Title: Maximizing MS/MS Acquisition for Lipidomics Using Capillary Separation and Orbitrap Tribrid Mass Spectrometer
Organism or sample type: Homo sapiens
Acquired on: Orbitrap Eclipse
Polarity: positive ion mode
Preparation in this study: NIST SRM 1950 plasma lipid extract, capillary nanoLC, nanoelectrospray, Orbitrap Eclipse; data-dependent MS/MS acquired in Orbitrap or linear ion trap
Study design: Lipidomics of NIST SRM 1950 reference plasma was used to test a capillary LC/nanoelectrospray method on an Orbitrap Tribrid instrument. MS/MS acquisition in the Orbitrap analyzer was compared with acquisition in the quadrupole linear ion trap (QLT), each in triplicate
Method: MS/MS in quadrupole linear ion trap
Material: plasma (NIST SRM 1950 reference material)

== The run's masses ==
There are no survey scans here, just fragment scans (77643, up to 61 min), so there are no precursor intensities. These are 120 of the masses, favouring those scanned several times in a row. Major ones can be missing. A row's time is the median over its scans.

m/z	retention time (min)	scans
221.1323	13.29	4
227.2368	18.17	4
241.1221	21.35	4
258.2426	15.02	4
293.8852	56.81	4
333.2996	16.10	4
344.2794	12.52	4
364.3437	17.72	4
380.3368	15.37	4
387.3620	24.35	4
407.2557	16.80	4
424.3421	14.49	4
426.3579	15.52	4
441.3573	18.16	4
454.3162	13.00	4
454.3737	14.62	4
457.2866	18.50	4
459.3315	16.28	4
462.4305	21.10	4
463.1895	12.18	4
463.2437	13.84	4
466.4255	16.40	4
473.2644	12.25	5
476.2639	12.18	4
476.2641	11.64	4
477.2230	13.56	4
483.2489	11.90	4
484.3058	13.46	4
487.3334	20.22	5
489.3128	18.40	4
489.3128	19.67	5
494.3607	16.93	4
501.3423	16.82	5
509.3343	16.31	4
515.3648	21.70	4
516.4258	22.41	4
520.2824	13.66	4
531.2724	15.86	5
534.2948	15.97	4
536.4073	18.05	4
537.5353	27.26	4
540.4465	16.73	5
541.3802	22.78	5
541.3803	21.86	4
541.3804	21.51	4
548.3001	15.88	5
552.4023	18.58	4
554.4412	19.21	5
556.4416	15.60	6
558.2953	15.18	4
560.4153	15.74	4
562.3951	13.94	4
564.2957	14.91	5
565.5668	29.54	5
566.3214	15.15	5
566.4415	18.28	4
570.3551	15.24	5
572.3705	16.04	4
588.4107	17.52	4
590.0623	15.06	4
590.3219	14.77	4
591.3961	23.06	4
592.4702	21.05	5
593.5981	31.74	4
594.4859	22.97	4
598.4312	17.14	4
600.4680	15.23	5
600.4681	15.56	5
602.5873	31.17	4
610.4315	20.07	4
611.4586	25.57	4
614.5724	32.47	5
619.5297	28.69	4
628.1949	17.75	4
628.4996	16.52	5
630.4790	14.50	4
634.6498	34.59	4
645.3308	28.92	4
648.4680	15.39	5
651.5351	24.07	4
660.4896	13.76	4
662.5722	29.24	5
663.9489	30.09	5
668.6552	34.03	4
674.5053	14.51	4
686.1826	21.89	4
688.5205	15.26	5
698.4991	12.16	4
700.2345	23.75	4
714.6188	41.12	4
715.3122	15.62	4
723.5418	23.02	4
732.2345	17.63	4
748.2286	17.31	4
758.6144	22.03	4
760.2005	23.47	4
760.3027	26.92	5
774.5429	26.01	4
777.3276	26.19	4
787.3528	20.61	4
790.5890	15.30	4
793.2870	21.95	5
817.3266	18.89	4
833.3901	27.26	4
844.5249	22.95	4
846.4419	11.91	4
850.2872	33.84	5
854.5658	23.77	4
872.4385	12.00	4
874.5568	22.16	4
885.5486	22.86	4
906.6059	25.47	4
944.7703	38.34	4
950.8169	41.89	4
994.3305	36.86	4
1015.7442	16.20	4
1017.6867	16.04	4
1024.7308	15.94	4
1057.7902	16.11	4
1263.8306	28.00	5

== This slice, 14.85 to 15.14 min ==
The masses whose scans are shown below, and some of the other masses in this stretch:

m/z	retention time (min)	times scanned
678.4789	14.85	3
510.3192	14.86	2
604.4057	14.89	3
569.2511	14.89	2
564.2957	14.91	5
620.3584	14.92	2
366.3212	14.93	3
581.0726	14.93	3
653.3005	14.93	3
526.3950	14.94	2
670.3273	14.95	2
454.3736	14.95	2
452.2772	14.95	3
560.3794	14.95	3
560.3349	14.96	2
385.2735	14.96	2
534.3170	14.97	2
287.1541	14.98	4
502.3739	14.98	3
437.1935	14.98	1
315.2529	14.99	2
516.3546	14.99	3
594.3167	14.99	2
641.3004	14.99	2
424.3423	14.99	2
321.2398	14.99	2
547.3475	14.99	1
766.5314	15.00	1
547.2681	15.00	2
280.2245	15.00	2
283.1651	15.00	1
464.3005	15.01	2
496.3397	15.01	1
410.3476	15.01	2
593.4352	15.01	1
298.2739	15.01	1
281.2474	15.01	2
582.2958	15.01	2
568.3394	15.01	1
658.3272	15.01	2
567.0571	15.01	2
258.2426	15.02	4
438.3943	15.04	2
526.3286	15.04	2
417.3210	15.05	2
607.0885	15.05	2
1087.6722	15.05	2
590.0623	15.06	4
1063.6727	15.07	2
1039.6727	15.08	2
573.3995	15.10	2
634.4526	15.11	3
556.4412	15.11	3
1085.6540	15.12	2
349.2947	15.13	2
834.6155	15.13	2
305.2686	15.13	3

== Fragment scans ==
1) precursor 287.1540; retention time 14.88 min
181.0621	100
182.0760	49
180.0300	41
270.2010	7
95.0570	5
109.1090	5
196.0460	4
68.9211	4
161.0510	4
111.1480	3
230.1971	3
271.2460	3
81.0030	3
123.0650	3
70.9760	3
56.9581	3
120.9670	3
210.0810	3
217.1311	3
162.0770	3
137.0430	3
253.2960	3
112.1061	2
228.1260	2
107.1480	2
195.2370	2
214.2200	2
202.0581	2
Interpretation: Best ion formula, uncertain: C20H19N2+. This scan alone may not settle the call. Much of the strong signal is not assigned to this ion.

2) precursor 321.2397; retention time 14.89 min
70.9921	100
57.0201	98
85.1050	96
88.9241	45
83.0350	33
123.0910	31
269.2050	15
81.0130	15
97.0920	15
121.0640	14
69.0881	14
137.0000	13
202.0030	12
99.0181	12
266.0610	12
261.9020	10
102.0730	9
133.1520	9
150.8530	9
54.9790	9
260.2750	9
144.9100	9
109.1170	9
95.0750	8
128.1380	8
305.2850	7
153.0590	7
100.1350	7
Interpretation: Best ion formula, uncertain: C18H34NaO3+. Another ion of the same compound would help confirm this. Much of the strong signal is not assigned to this ion.

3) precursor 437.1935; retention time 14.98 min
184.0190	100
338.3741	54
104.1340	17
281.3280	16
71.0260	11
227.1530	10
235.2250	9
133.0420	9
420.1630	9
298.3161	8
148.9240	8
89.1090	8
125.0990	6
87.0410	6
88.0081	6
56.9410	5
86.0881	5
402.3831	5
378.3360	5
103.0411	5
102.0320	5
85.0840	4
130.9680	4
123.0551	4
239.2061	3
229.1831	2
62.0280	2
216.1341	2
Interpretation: Best ion formula, uncertain: C24H30NaO6+. This scan alone may not settle the call. Much of the strong signal is not assigned to this ion.

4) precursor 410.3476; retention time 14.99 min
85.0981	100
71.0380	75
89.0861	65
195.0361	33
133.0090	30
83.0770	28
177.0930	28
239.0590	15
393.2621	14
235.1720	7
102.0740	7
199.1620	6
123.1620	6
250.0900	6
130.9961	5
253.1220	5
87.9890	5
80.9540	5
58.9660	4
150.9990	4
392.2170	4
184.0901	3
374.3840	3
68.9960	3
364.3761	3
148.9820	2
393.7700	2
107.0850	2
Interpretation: Ion formula C21H48NO6+; adduct and structure open. This scan alone may not settle the call. Much of the strong signal is not assigned to this ion.

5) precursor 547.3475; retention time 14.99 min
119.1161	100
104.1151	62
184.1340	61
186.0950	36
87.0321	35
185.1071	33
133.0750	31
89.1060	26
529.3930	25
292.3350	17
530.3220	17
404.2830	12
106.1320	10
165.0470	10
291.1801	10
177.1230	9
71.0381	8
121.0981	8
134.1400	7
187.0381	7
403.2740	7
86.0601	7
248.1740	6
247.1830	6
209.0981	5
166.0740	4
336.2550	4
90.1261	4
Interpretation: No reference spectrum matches. No confident formula.

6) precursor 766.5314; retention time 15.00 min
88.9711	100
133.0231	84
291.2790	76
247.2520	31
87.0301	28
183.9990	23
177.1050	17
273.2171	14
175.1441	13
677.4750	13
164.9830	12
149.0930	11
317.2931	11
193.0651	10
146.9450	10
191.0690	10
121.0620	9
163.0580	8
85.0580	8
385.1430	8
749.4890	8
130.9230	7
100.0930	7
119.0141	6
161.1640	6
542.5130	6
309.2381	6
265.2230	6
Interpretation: Best ion formula, uncertain: C39H76NO13+. This scan alone may not settle the call. Much of the strong signal is not assigned to this ion.

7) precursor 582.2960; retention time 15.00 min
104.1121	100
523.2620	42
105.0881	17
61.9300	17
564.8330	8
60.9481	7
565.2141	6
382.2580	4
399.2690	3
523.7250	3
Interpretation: Best ion formula, uncertain: C28H50KNO7P+. Another ion of the same compound would help confirm this. Much of the strong signal is not assigned to this ion.

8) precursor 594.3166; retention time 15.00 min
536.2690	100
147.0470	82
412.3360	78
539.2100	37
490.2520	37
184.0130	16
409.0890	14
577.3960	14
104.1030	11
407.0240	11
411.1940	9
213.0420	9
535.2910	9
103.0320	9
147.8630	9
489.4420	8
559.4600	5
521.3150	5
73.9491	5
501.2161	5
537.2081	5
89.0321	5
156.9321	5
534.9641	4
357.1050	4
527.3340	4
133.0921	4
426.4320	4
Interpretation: Ion formula C29H50NNaO8P+; adduct and structure open. This scan alone may not settle the call. Much of the strong signal is not assigned to this ion.

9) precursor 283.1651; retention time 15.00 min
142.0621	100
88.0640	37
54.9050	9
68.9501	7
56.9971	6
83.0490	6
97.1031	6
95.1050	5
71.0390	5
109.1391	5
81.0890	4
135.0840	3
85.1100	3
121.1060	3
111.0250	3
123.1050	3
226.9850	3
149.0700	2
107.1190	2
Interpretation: Best ion formula, uncertain: C14H23N2O4+. This scan alone may not settle the call.
Ranked candidates for C7H11NO2 [2M+H]+: 0.24 1-morpholin-4-ylprop-2-en-1-one, C=CC(=O)N1CCOCC1 | 0.76 not listed
Peak assignments: m/z 56.9971 C2HO2+ | m/z 83.0490 C5H7O+

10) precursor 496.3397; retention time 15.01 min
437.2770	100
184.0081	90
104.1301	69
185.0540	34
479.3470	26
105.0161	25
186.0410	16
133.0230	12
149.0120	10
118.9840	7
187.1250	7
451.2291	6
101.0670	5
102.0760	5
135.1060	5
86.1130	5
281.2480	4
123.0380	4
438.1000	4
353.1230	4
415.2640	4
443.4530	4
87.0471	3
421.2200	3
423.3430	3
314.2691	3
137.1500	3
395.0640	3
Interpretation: Best ion formula, uncertain: C24H51NO7P+. This scan alone may not settle the call. Much of the strong signal is not assigned to this ion.

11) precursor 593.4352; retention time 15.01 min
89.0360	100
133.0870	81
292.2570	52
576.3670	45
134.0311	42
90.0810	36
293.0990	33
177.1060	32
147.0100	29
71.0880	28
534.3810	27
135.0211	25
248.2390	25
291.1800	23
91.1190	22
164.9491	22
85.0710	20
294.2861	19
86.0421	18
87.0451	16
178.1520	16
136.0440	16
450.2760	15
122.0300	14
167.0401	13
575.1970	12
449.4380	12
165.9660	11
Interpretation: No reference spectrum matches. No confident formula.

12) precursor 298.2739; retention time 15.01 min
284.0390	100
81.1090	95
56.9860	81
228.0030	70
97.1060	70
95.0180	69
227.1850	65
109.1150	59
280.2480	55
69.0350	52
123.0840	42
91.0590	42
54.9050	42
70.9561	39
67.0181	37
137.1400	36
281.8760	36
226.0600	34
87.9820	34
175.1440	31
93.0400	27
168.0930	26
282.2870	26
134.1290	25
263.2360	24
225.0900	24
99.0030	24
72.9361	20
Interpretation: Best ion formula, uncertain: C18H36NO2+. Much of the strong signal is not assigned to this ion.

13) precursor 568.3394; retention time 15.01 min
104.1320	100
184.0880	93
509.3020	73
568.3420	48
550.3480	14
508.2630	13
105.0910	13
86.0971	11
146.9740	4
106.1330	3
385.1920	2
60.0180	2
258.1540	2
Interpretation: Best ion formula, uncertain: C30H51NO7P+. This scan alone may not settle the call.
Peak assignments: m/z 86.0971 C5H12N+ | m/z 105.0910 C5H13O2+ | m/z 509.3020 C28H46O6P+ loss of C2H5NO | m/z 568.3420 C30H51NO7P+ (precursor)

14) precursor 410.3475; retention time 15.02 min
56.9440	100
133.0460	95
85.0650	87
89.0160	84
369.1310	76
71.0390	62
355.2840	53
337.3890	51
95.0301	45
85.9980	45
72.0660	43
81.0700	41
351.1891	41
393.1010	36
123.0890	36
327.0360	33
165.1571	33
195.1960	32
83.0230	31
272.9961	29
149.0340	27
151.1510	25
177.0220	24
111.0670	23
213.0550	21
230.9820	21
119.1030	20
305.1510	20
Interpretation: Ion formula C21H48NO6+; adduct and structure open. This scan alone may not settle the call. Much of the strong signal is not assigned to this ion.

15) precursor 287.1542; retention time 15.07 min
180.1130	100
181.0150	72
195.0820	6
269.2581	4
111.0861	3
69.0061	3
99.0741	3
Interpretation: Best ion formula, uncertain: C20H19N2+. This scan alone may not settle the call. Much of the strong signal is not assigned to this ion.

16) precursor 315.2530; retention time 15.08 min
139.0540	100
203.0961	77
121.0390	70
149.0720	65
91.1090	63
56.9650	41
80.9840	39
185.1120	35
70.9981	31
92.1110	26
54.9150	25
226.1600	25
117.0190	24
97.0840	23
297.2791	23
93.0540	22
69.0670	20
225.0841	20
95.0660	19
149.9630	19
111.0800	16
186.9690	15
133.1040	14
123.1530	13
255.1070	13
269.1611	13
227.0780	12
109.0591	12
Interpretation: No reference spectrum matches. No confident formula.

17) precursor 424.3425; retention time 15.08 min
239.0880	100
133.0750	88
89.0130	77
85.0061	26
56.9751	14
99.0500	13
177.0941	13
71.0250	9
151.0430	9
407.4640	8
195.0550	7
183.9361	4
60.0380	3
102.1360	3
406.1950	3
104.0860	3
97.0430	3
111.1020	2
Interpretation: Ion formula C25H46NO4+; adduct and structure open. This scan alone may not settle the call. Much of the strong signal is not assigned to this ion.

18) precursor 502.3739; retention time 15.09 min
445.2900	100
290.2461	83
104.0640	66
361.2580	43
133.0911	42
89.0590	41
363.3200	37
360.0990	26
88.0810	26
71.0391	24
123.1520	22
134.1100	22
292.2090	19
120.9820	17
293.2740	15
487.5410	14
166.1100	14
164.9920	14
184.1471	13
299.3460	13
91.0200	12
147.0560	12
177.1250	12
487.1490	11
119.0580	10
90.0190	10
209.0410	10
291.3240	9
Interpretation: Best ion formula, uncertain: C27H52NO7+. Much of the strong signal is not assigned to this ion.

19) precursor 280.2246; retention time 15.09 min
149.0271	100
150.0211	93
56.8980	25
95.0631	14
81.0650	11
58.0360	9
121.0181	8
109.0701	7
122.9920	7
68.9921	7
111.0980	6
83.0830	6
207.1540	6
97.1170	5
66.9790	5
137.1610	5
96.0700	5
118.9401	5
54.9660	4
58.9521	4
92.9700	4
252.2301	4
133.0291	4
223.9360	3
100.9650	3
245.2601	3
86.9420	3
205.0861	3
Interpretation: Best ion formula, uncertain: C15H31NNaO2+. Another ion of the same compound would help confirm this. Much of the strong signal is not assigned to this ion.

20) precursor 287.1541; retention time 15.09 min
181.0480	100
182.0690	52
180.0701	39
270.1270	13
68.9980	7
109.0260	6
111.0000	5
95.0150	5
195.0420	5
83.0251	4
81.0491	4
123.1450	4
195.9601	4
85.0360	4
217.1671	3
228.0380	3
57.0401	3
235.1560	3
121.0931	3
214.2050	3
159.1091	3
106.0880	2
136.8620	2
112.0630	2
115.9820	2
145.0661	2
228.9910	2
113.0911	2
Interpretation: Best ion formula, uncertain: C20H19N2+. This scan alone may not settle the call. Much of the strong signal is not assigned to this ion.

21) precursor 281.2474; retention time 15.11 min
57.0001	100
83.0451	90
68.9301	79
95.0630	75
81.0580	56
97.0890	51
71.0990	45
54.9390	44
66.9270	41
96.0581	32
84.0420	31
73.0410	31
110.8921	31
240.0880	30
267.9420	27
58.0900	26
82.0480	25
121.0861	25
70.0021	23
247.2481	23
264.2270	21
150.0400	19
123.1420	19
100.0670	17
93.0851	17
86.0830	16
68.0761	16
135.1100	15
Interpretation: Best ion formula, uncertain: C18H33O2+. Much of the strong signal is not assigned to this ion.

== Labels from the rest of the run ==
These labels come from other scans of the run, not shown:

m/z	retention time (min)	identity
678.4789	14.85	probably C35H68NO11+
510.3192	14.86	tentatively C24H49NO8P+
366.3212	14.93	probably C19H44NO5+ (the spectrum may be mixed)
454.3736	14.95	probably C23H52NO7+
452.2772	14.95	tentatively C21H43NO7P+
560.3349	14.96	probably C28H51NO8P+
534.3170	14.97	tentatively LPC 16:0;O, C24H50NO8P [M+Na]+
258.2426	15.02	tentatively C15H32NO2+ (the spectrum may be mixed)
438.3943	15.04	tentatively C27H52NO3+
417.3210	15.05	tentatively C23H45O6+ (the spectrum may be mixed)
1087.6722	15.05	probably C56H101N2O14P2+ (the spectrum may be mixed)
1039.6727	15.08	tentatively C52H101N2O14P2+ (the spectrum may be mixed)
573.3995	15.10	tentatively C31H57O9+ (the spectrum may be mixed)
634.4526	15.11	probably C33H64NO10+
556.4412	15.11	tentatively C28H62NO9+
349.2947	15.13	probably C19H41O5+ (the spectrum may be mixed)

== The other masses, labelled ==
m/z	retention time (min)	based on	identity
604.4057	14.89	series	probably an ethoxylated polymer, one of a series 44.026 Da apart in neutral mass
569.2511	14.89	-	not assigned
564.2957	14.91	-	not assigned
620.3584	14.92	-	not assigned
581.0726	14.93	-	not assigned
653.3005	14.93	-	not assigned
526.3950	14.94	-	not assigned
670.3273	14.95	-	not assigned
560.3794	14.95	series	probably an ethoxylated polymer, one of a series 44.026 Da apart in neutral mass
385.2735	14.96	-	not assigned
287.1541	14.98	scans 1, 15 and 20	tentatively C20H19N2+ (the spectrum may be mixed)
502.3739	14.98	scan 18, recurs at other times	tentatively C27H52NO7+ (the spectrum may be mixed) (perhaps background, or a peak's tail)
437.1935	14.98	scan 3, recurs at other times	tentatively C24H30NaO6+ (the spectrum may be mixed) (perhaps background, or a peak's tail)
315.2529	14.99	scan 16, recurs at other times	not assigned (perhaps background, or a peak's tail)
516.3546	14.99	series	probably an ethoxylated polymer, one of a series 44.026 Da apart in neutral mass
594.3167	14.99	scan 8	probably C29H50NNaO8P+ (the spectrum may be mixed)
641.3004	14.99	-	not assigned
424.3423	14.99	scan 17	probably C25H46NO4+ (the spectrum may be mixed)
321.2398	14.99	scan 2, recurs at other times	tentatively C18H34NaO3+ (the spectrum may be mixed) (perhaps background, or a peak's tail)
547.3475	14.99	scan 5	not assigned
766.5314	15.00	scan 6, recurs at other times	tentatively C39H76NO13+ (the spectrum may be mixed) (perhaps background, or a peak's tail)
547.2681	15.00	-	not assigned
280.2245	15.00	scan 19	tentatively C15H31NNaO2+ (the spectrum may be mixed)
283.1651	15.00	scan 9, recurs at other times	tentatively C14H23N2O4+ (perhaps background, or a peak's tail)
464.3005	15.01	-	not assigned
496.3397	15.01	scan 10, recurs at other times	tentatively C24H51NO7P+ (the spectrum may be mixed) (perhaps background, or a peak's tail)
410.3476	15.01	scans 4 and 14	probably C21H48NO6+ (the spectrum may be mixed)
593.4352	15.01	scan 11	not assigned
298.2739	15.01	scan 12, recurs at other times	tentatively C18H36NO2+ (the spectrum may be mixed) (perhaps background, or a peak's tail)
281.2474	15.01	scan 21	tentatively C18H33O2+ (the spectrum may be mixed)
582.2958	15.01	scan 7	tentatively C28H50KNO7P+ (the spectrum may be mixed)
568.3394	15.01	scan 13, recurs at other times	tentatively C30H51NO7P+ (perhaps background, or a peak's tail)
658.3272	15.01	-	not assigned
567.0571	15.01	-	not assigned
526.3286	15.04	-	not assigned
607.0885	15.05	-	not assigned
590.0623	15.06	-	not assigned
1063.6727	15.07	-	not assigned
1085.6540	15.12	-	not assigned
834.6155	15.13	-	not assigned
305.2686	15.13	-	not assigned